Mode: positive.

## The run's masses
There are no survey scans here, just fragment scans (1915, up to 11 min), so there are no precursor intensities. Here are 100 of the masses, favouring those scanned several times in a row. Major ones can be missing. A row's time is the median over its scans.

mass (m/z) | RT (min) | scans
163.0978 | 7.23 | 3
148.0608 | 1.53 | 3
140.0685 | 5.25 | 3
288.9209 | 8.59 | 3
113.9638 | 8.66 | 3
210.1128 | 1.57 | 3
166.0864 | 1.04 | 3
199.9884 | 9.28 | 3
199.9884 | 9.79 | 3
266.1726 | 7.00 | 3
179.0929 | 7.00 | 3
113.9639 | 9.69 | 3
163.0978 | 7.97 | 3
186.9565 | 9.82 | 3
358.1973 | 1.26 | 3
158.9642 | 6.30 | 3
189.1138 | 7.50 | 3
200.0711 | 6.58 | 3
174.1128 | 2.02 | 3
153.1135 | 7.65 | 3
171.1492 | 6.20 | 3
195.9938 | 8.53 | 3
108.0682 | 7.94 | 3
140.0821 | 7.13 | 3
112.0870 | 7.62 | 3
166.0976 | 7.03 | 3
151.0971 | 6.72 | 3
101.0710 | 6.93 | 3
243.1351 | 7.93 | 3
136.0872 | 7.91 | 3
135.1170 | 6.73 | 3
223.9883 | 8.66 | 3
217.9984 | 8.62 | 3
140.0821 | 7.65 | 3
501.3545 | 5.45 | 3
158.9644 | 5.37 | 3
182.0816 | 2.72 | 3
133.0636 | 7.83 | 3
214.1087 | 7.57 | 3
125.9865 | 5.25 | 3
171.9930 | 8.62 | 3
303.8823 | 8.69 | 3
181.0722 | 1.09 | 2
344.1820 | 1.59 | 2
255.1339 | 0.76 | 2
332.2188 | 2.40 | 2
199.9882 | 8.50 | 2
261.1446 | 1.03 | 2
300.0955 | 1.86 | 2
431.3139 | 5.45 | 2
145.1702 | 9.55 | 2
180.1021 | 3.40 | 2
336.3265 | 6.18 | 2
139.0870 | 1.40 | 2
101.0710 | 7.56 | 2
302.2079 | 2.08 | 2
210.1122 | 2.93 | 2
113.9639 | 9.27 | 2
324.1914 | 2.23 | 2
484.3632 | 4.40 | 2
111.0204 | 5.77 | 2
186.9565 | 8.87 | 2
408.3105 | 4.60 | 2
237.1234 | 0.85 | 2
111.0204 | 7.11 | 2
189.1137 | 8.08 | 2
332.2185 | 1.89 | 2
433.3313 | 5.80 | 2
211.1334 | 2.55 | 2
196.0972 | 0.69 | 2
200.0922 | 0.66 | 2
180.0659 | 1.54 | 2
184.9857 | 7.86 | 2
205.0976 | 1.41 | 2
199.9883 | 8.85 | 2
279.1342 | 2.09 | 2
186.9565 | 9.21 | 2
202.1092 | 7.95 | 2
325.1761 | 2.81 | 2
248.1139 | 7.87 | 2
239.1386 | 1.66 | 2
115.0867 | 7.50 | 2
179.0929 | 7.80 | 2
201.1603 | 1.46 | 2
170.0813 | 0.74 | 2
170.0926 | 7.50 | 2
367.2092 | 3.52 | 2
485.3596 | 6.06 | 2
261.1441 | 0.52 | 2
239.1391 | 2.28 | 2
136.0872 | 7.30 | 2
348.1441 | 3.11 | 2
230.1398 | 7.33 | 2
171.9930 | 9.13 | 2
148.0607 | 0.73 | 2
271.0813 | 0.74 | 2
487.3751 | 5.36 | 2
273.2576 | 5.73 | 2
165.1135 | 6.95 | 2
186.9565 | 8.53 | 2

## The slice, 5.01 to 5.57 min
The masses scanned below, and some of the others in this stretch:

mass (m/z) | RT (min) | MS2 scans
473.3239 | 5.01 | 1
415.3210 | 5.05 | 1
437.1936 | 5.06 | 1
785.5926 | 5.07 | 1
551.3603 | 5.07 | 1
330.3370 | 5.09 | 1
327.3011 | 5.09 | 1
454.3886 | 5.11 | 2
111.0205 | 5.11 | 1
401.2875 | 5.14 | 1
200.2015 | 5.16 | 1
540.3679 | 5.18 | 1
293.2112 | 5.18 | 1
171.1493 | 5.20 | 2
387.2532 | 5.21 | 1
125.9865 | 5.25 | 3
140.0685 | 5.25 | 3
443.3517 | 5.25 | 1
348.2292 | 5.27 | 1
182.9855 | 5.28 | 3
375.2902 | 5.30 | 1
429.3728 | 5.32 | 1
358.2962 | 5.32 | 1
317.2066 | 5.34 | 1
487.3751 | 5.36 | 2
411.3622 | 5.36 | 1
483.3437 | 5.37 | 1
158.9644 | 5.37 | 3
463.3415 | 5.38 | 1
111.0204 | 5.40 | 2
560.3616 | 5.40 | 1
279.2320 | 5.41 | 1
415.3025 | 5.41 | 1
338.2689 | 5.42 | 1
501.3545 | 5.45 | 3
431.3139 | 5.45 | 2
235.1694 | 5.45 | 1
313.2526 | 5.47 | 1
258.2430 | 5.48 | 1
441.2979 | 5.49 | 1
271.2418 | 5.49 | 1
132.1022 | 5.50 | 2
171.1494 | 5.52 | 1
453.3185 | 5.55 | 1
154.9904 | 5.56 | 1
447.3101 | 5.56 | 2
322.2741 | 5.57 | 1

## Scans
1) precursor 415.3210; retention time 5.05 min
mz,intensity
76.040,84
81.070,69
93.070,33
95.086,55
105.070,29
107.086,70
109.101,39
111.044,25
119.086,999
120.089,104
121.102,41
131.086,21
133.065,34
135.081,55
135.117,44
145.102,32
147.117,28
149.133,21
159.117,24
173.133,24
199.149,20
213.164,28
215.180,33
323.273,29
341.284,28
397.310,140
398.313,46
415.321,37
The ion is C27H43O3+.
Annotated peaks: 81.070 = C6H9+; 95.086 = C7H11+; 107.086 = C8H11+; 119.086 = C9H11+; 121.102 = C9H13+; 135.081 = C9H11O+; 135.117 = C10H15+; 397.310 = C27H41O2+ (H2O lost); 415.321 = precursor

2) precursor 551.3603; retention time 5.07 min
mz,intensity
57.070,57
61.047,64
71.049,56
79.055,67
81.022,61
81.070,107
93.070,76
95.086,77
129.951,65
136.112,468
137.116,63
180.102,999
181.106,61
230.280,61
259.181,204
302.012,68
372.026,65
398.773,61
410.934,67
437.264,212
Small ions: 136.112 C9H14N+, 95.086 C7H11+, 93.070 C7H9+, 81.070 C6H9+, 79.055 C6H7+, 71.049 C4H7O+, 57.070 C4H9+. Formula: undetermined. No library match.

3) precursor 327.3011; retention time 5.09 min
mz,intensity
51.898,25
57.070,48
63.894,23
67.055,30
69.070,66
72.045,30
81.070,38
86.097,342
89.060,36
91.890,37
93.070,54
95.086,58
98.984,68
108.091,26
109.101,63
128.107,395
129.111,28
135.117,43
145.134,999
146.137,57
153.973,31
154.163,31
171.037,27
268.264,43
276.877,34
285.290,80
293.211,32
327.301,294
Likely formula C19H38N2O2 ([M+H]+, ion C19H39N2O2+).
Candidates for C19H38N2O2 [M+H]+, with the chance of each: CCCCCCCCCCCC(=O)NCCCCCNC(C)=O (in silico), p=0.20; not listed, p=0.80
Annotated peaks: 57.070 = C4H9+; 69.070 = C5H9+; 86.097 = C5H12N+; 93.070 = C7H9+; 95.086 = C7H11+; 109.101 = C8H13+; 128.107 = C7H14NO+ (C12H25NO lost); 135.117 = C10H15+; 145.134 = C7H17N2O+ (C12H22O lost); 268.264 = C17H34NO+ (C2H5NO lost); 285.290 = C17H37N2O+ (C2H2O lost); 327.301 = precursor

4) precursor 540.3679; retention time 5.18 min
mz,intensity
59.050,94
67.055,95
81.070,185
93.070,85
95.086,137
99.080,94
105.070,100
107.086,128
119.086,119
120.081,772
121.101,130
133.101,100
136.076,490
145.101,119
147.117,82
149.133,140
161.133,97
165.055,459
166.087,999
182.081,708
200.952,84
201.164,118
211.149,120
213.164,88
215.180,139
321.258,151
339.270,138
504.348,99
[M+H]+ of C33H49NO5; a weak lead is tyrosinolithocholic acid, CC(CCC(=O)NC(Cc1ccc(O)cc1)C(=O)O)C1CCC2C3CCC4CC(O)CCC4(C)C3CCC12C or something close to it.
Candidates for C33H49NO5 [M+H]+, with the chance of each: tyrosinolithocholic acid, CC(CCC(=O)NC(Cc1ccc(O)cc1)C(=O)O)C1CCC2C3CCC4CC(O)CCC4(C)C3CCC12C, p=0.32; CC(CCC(=O)NC(Cc1ccc(O)cc1)C(=O)O)C1CCC2C3C(O)CC4CCCCC4(C)C3CCC12C (in silico), p=0.04; not listed, p=0.64
Annotated peaks: 59.050 = C3H7O+; 67.055 = C5H7+; 81.070 = C6H9+; 93.070 = C7H9+; 95.086 = C7H11+; 99.080 = C6H11O+; 105.070 = C8H9+; 107.086 = C8H11+; 119.086 = C9H11+; 120.081 = C8H10N+; 121.101 = C9H13+; 133.101 = C10H13+; 136.076 = C8H10NO+; 145.101 = C11H13+; 147.117 = C11H15+; 149.133 = C11H17+; 161.133 = C12H17+; 165.055 = C9H9O3+; 166.087 = C9H12NO2+; 182.081 = C9H12NO3+; 201.164 = C15H21+; 211.149 = C16H19+; 213.164 = C16H21+; 215.180 = C16H23+; 321.258 = C24H33+; 339.270 = C24H35O+; 504.348 = C33H46NO3+ (2 H2O lost)

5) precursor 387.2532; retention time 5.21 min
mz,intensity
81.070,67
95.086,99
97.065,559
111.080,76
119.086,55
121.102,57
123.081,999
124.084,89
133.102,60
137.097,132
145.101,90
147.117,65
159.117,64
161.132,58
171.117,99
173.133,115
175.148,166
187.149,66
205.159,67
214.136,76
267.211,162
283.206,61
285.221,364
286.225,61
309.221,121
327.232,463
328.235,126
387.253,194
[M+H]+, C24H34O4, CC(=O)OC1(C(C)=O)CCC2C3CC(C)C4=CC(=O)CCC4(C)C3CCC21C, Medroxyprogesterone acetate [level 2] Could also be CC(=O)OC1(C(C)=O)CCC2C3CC(C)=C4CC(=O)CCC4(C)C3CCC21C.
Annotated peaks: 95.086 = C7H11+; 97.065 = C6H9O+; 111.080 = C7H11O+; 119.086 = C9H11+; 121.102 = C9H13+; 123.081 = C8H11O+; 133.102 = C10H13+; 137.097 = C9H13O+; 145.101 = C11H13+; 147.117 = C11H15+; 159.117 = C12H15+; 161.132 = C12H17+; 171.117 = C13H15+; 173.133 = C13H17+; 175.148 = C13H19+; 187.149 = C14H19+; 205.159 = C14H21O+ (C10H14O3 lost); 267.211 = C20H27+ (C4H8O4 lost); 283.206 = C20H27O+ (C4H8O3 lost); 285.221 = C20H29O+ (C4H6O3 lost); 309.221 = C22H29O+ (C2H6O3 lost); 327.232 = C22H31O2+ (C2H4O2 lost); 387.253 = precursor

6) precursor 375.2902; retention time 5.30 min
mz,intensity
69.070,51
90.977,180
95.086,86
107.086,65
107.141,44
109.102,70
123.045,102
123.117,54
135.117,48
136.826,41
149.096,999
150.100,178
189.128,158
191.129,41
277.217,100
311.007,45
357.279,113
Ion formula probably C24H39O3+.
Annotated peaks: 69.070 = C5H9+; 95.086 = C7H11+; 107.086 = C8H11+; 109.102 = C8H13+; 123.045 = C7H7O2+; 123.117 = C9H15+; 135.117 = C10H15+; 149.096 = C10H13O+; 189.128 = C13H17O+ (C11H22O2 lost); 277.217 = C18H29O2+ (C6H10O lost); 357.279 = C24H37O2+ (H2O lost)

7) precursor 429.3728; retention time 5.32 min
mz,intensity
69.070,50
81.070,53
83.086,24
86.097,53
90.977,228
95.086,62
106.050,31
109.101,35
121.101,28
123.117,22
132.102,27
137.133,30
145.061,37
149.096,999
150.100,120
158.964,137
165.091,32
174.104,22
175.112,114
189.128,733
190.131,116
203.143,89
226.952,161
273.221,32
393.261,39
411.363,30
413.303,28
The ion is C29H49O2+. A better scan would help confirm this.
Candidates for C29H48O2 [M+H]+, with the chance of each: CC(C)=CCCC(C)CCCC(C)CCCC1(C)CCc2c(C)c(O)c(C)c(C)c2O1, p=0.09; Cc1cc(C)c2c(c1C)OC(C)(CCCC(C)CCCC(C)CCCC1(C)CO1)CC2 (in silico), p=0.05; Cc1cc(C)c2c(c1C)OC(C)(CCCC(C)CCCC(C)CCCC(C)C=O)CC2 (in silico), p=0.03; not listed, p=0.83
Annotated peaks: 69.070 = C5H9+; 81.070 = C6H9+; 95.086 = C7H11+; 149.096 = C10H13O+; 175.112 = C12H15O+; 189.128 = C13H17O+; 203.143 = C14H19O+

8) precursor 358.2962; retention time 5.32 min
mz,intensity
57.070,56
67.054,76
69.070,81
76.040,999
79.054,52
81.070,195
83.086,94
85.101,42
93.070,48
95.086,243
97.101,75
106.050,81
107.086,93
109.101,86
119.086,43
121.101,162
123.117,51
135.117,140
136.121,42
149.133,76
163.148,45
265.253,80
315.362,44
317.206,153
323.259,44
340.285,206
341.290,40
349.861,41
The ion is C20H40NO4+. Likely class: Carboxylic acids and derivatives.
Annotated peaks: 57.070 = C4H9+; 67.054 = C5H7+; 69.070 = C5H9+; 76.040 = C2H6NO2+; 79.054 = C6H7+; 81.070 = C6H9+; 83.086 = C6H11+; 85.101 = C6H13+; 93.070 = C7H9+; 95.086 = C7H11+; 97.101 = C7H13+; 106.050 = C3H8NO3+; 107.086 = C8H11+; 109.101 = C8H13+; 119.086 = C9H11+; 121.101 = C9H13+; 123.117 = C9H15+; 135.117 = C10H15+; 149.133 = C11H17+; 163.148 = C12H19+; 265.253 = C18H33O+ (C2H7NO3 lost); 323.259 = C20H35O3+ (H2O + NH3 lost); 340.285 = C20H38NO3+ (H2O lost)

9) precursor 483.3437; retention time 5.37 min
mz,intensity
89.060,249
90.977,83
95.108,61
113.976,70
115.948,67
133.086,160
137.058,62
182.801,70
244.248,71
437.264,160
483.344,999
Small ions: 133.086 C6H13O3+, 89.060 C4H9O2+. Commonly read as 133.086 (polyethylene glycol unit), 89.060 (polyethylene glycol unit), though other structures fit. Formula: undetermined. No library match.

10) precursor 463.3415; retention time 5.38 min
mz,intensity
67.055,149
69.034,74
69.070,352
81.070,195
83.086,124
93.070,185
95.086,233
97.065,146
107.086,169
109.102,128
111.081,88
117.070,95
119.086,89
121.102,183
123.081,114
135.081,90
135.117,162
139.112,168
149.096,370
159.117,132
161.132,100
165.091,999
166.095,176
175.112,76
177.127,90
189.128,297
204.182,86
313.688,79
Ion formula probably C28H47O5+.
Annotated peaks: 67.055 = C5H7+; 69.034 = C4H5O+; 69.070 = C5H9+; 81.070 = C6H9+; 83.086 = C6H11+; 93.070 = C7H9+; 95.086 = C7H11+; 97.065 = C6H9O+; 107.086 = C8H11+; 109.102 = C8H13+; 111.081 = C7H11O+; 117.070 = C9H9+; 119.086 = C9H11+; 121.102 = C9H13+; 123.081 = C8H11O+; 135.081 = C9H11O+; 135.117 = C10H15+; 139.112 = C9H15O+; 149.096 = C10H13O+; 159.117 = C12H15+; 161.132 = C12H17+; 165.091 = C10H13O2+; 175.112 = C12H15O+; 177.127 = C12H17O+; 189.128 = C13H17O+

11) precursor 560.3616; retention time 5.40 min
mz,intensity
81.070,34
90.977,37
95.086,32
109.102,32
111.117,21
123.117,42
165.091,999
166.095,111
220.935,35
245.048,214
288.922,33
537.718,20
Likely formula C29H50O7S ([M+NH4]+, ion C29H54NO7S+). Likely class: Prenol lipids.
Annotated peaks: 123.117 = C9H15+; 165.091 = C10H13O2+; 245.048 = C10H13O5S+

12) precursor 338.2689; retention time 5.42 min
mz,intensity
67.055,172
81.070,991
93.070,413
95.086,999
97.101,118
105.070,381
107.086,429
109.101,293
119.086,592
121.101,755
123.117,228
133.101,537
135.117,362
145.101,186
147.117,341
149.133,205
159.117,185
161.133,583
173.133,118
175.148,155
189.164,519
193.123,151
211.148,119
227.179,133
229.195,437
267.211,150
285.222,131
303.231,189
The ion is C20H36NO3+.
Annotated peaks: 67.055 = C5H7+; 81.070 = C6H9+; 93.070 = C7H9+; 95.086 = C7H11+; 97.101 = C7H13+; 105.070 = C8H9+; 107.086 = C8H11+; 109.101 = C8H13+; 119.086 = C9H11+; 121.101 = C9H13+; 123.117 = C9H15+; 133.101 = C10H13+; 135.117 = C10H15+; 145.101 = C11H13+; 147.117 = C11H15+ (C9H21NO3 lost); 149.133 = C11H17+ (C9H19NO3 lost); 159.117 = C12H15+; 161.133 = C12H17+ (C8H19NO3 lost); 173.133 = C13H17+; 175.148 = C13H19+ (C7H17NO3 lost); 189.164 = C14H21+ (C6H15NO3 lost); 193.123 = C12H17O2+ (C8H19NO lost); 227.179 = C17H23+; 229.195 = C17H25+; 267.211 = C20H27+; 285.222 = C20H29O+ (2 H2O + NH3 lost); 303.231 = C20H31O2+ (H2O + NH3 lost)

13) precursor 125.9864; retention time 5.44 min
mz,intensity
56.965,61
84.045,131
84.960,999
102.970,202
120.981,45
Likely calcium adduct ion: CaC3H4NO2+.

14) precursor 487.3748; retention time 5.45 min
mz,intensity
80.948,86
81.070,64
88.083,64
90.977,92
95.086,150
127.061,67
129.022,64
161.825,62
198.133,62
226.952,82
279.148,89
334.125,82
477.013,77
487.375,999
Ion formula probably C26H51N2O6+. This ion alone may not settle the call.

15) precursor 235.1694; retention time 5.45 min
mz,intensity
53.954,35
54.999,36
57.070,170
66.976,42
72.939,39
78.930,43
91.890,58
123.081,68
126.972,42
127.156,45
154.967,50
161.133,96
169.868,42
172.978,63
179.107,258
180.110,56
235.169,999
Likely formula C15H22O2 ([M+H]+, ion C15H23O2+).
Candidates for C15H22O2 [M+H]+, with the chance of each: 3,5-Ditert-butyl-4-hydroxybenzaldehyde, CC(C)(C)c1cc(C=O)cc(C(C)(C)C)c1O, p=0.23; 3,5-Di-tert-butylsalicylaldehyde, CC(C)(C)c1cc(C=O)c(O)c(C(C)(C)C)c1, p=0.07; not listed, p=0.70
Annotated peaks: 57.070 = C4H9+ (C11H14O2 lost); 123.081 = C8H11O+ (C7H12O lost); 161.133 = C12H17+ (C3H6O2 lost); 179.107 = C11H15O2+ (C4H8 lost); 235.169 = precursor

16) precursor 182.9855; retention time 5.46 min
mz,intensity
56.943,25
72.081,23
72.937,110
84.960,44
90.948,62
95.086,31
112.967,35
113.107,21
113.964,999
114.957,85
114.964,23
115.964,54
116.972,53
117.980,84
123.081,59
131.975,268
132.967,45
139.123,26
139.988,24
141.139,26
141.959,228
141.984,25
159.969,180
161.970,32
Likely inorganic or metal-containing ion.

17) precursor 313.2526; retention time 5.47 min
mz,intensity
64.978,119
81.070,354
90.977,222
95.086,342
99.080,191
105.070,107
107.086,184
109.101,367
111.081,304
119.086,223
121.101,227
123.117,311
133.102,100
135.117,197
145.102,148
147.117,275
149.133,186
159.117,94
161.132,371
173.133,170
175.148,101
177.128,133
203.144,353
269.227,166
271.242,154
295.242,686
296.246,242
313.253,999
The ion is C22H33O+.
Annotated peaks: 81.070 = C6H9+; 95.086 = C7H11+; 99.080 = C6H11O+; 105.070 = C8H9+; 107.086 = C8H11+; 109.101 = C8H13+; 111.081 = C7H11O+; 119.086 = C9H11+ (C13H22O lost); 121.101 = C9H13+ (C13H20O lost); 123.117 = C9H15+ (C13H18O lost); 133.102 = C10H13+ (C12H20O lost); 135.117 = C10H15+ (C12H18O lost); 145.102 = C11H13+ (C11H20O lost); 147.117 = C11H15+ (C11H18O lost); 149.133 = C11H17+ (C11H16O lost); 159.117 = C12H15+ (C10H18O lost); 161.132 = C12H17+ (C10H16O lost); 173.133 = C13H17+ (C9H16O lost); 175.148 = C13H19+ (C9H14O lost); 177.128 = C12H17O+ (C10H16 lost); 203.144 = C14H19O+ (C8H14 lost); 269.227 = C20H29+ (C2H4O lost); 271.242 = C20H31+ (C2H2O lost); 295.242 = C22H31+ (H2O lost); 313.253 = precursor

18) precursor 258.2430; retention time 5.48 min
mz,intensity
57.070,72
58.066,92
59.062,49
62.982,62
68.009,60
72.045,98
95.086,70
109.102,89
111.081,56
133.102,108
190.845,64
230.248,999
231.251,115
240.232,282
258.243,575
Likely formula C15H31NO2 ([M+H]+, ion C15H32NO2+).
Candidates for C15H31NO2 [M+H]+, with the chance of each: CCCCCCCCCCCCN(C=O)CCO (in silico), p=0.20; not listed, p=0.80
Annotated peaks: 57.070 = C4H9+; 58.066 = C3H8N+; 72.045 = C3H6NO+ (C12H26O lost); 95.086 = C7H11+; 109.102 = C8H13+; 111.081 = C7H11O+; 133.102 = C10H13+; 230.248 = C14H32NO+ (CO lost); 240.232 = C15H30NO+ (H2O lost); 258.243 = precursor

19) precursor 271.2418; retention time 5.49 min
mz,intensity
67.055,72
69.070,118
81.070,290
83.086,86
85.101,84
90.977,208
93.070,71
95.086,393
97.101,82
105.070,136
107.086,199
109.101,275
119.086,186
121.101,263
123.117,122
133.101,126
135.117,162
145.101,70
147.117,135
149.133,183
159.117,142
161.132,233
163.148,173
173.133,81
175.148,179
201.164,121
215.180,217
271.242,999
The ion is C20H31+.
Annotated peaks: 67.055 = C5H7+; 69.070 = C5H9+; 81.070 = C6H9+ (C14H22 lost); 83.086 = C6H11+ (C14H20 lost); 85.101 = C6H13+ (C14H18 lost); 93.070 = C7H9+ (C13H22 lost); 95.086 = C7H11+ (C13H20 lost); 97.101 = C7H13+ (C13H18 lost); 105.070 = C8H9+ (C12H22 lost); 107.086 = C8H11+ (C12H20 lost); 109.101 = C8H13+ (C12H18 lost); 119.086 = C9H11+ (C11H20 lost); 121.101 = C9H13+ (C11H18 lost); 123.117 = C9H15+ (C11H16 lost); 133.101 = C10H13+ (C10H18 lost); 135.117 = C10H15+ (C10H16 lost); 145.101 = C11H13+ (C9H18 lost); 147.117 = C11H15+ (C9H16 lost); 149.133 = C11H17+ (C9H14 lost); 159.117 = C12H15+ (C8H16 lost); 161.132 = C12H17+ (C8H14 lost); 163.148 = C12H19+ (C8H12 lost); 173.133 = C13H17+ (C7H14 lost); 175.148 = C13H19+ (C7H12 lost); 201.164 = C15H21+ (C5H10 lost); 215.180 = C16H23+ (C4H8 lost); 271.242 = precursor

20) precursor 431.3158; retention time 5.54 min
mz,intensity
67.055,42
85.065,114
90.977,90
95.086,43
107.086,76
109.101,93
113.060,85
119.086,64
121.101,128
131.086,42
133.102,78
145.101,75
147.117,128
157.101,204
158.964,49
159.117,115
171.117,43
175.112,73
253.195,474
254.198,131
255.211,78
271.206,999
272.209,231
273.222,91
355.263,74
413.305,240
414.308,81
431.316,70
The ion is C27H43O4+.
Annotated peaks: 67.055 = C5H7+; 85.065 = C5H9O+; 95.086 = C7H11+; 107.086 = C8H11+; 109.101 = C8H13+; 113.060 = C6H9O2+; 119.086 = C9H11+; 121.101 = C9H13+; 131.086 = C10H11+; 133.102 = C10H13+; 145.101 = C11H13+; 147.117 = C11H15+; 157.101 = C12H13+; 159.117 = C12H15+; 171.117 = C13H15+; 175.112 = C12H15O+; 253.195 = C19H25+ (C8H18O4 lost); 255.211 = C19H27+ (C8H16O4 lost); 271.206 = C19H27O+ (C8H16O3 lost); 273.222 = C19H29O+ (C8H14O3 lost); 355.263 = C24H35O2+ (C3H8O2 lost); 413.305 = C27H41O3+ (H2O lost); 431.316 = precursor

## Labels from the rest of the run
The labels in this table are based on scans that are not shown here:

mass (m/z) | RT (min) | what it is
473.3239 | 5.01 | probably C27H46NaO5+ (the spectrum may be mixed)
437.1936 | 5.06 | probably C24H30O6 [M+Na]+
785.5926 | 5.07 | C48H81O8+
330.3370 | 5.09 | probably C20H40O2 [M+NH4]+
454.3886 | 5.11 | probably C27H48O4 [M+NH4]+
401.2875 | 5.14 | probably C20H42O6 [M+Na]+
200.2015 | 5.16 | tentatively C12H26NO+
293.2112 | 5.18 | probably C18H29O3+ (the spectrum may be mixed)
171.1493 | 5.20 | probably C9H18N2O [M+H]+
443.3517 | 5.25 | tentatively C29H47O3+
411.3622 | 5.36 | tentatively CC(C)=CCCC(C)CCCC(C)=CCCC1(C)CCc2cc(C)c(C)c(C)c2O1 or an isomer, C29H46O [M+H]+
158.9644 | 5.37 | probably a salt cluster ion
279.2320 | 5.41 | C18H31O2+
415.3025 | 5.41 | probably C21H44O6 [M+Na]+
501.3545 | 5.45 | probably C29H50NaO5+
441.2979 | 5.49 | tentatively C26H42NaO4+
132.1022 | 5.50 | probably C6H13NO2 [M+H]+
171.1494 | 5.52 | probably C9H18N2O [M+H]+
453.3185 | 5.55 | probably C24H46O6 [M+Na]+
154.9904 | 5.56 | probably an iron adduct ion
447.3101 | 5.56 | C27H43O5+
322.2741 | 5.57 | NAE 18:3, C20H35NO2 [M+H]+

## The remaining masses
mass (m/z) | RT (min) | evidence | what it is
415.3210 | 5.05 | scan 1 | C27H43O3+
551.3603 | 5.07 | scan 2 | unlabelled
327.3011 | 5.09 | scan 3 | probably C19H38N2O2 [M+H]+
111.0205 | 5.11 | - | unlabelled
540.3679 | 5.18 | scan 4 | tentatively tyrosinolithocholic acid or an isomer, C33H49NO5 [M+H]+
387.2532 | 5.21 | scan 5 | putatively Medroxyprogesterone acetate or an isomer, C24H34O4 [M+H]+
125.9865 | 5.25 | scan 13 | probably a calcium adduct ion
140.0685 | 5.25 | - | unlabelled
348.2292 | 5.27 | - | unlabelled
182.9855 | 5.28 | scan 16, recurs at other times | probably an inorganic or metal-containing ion (perhaps background, or a peak's tail)
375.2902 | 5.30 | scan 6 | tentatively C24H39O3+
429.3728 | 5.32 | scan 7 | probably C29H49O2+
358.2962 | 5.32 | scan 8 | C20H40NO4+
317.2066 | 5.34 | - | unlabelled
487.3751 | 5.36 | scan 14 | tentatively C26H51N2O6+
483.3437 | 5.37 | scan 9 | unlabelled
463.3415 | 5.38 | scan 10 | tentatively C28H47O5+
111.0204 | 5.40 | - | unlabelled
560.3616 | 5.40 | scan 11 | probably C29H50O7S [M+NH4]+
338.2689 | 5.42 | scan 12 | C20H36NO3+
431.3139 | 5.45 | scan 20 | C27H43O4+
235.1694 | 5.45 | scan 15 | probably C15H22O2 [M+H]+
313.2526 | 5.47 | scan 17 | C22H33O+
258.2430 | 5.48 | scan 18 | probably C15H31NO2 [M+H]+
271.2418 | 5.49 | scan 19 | C20H31+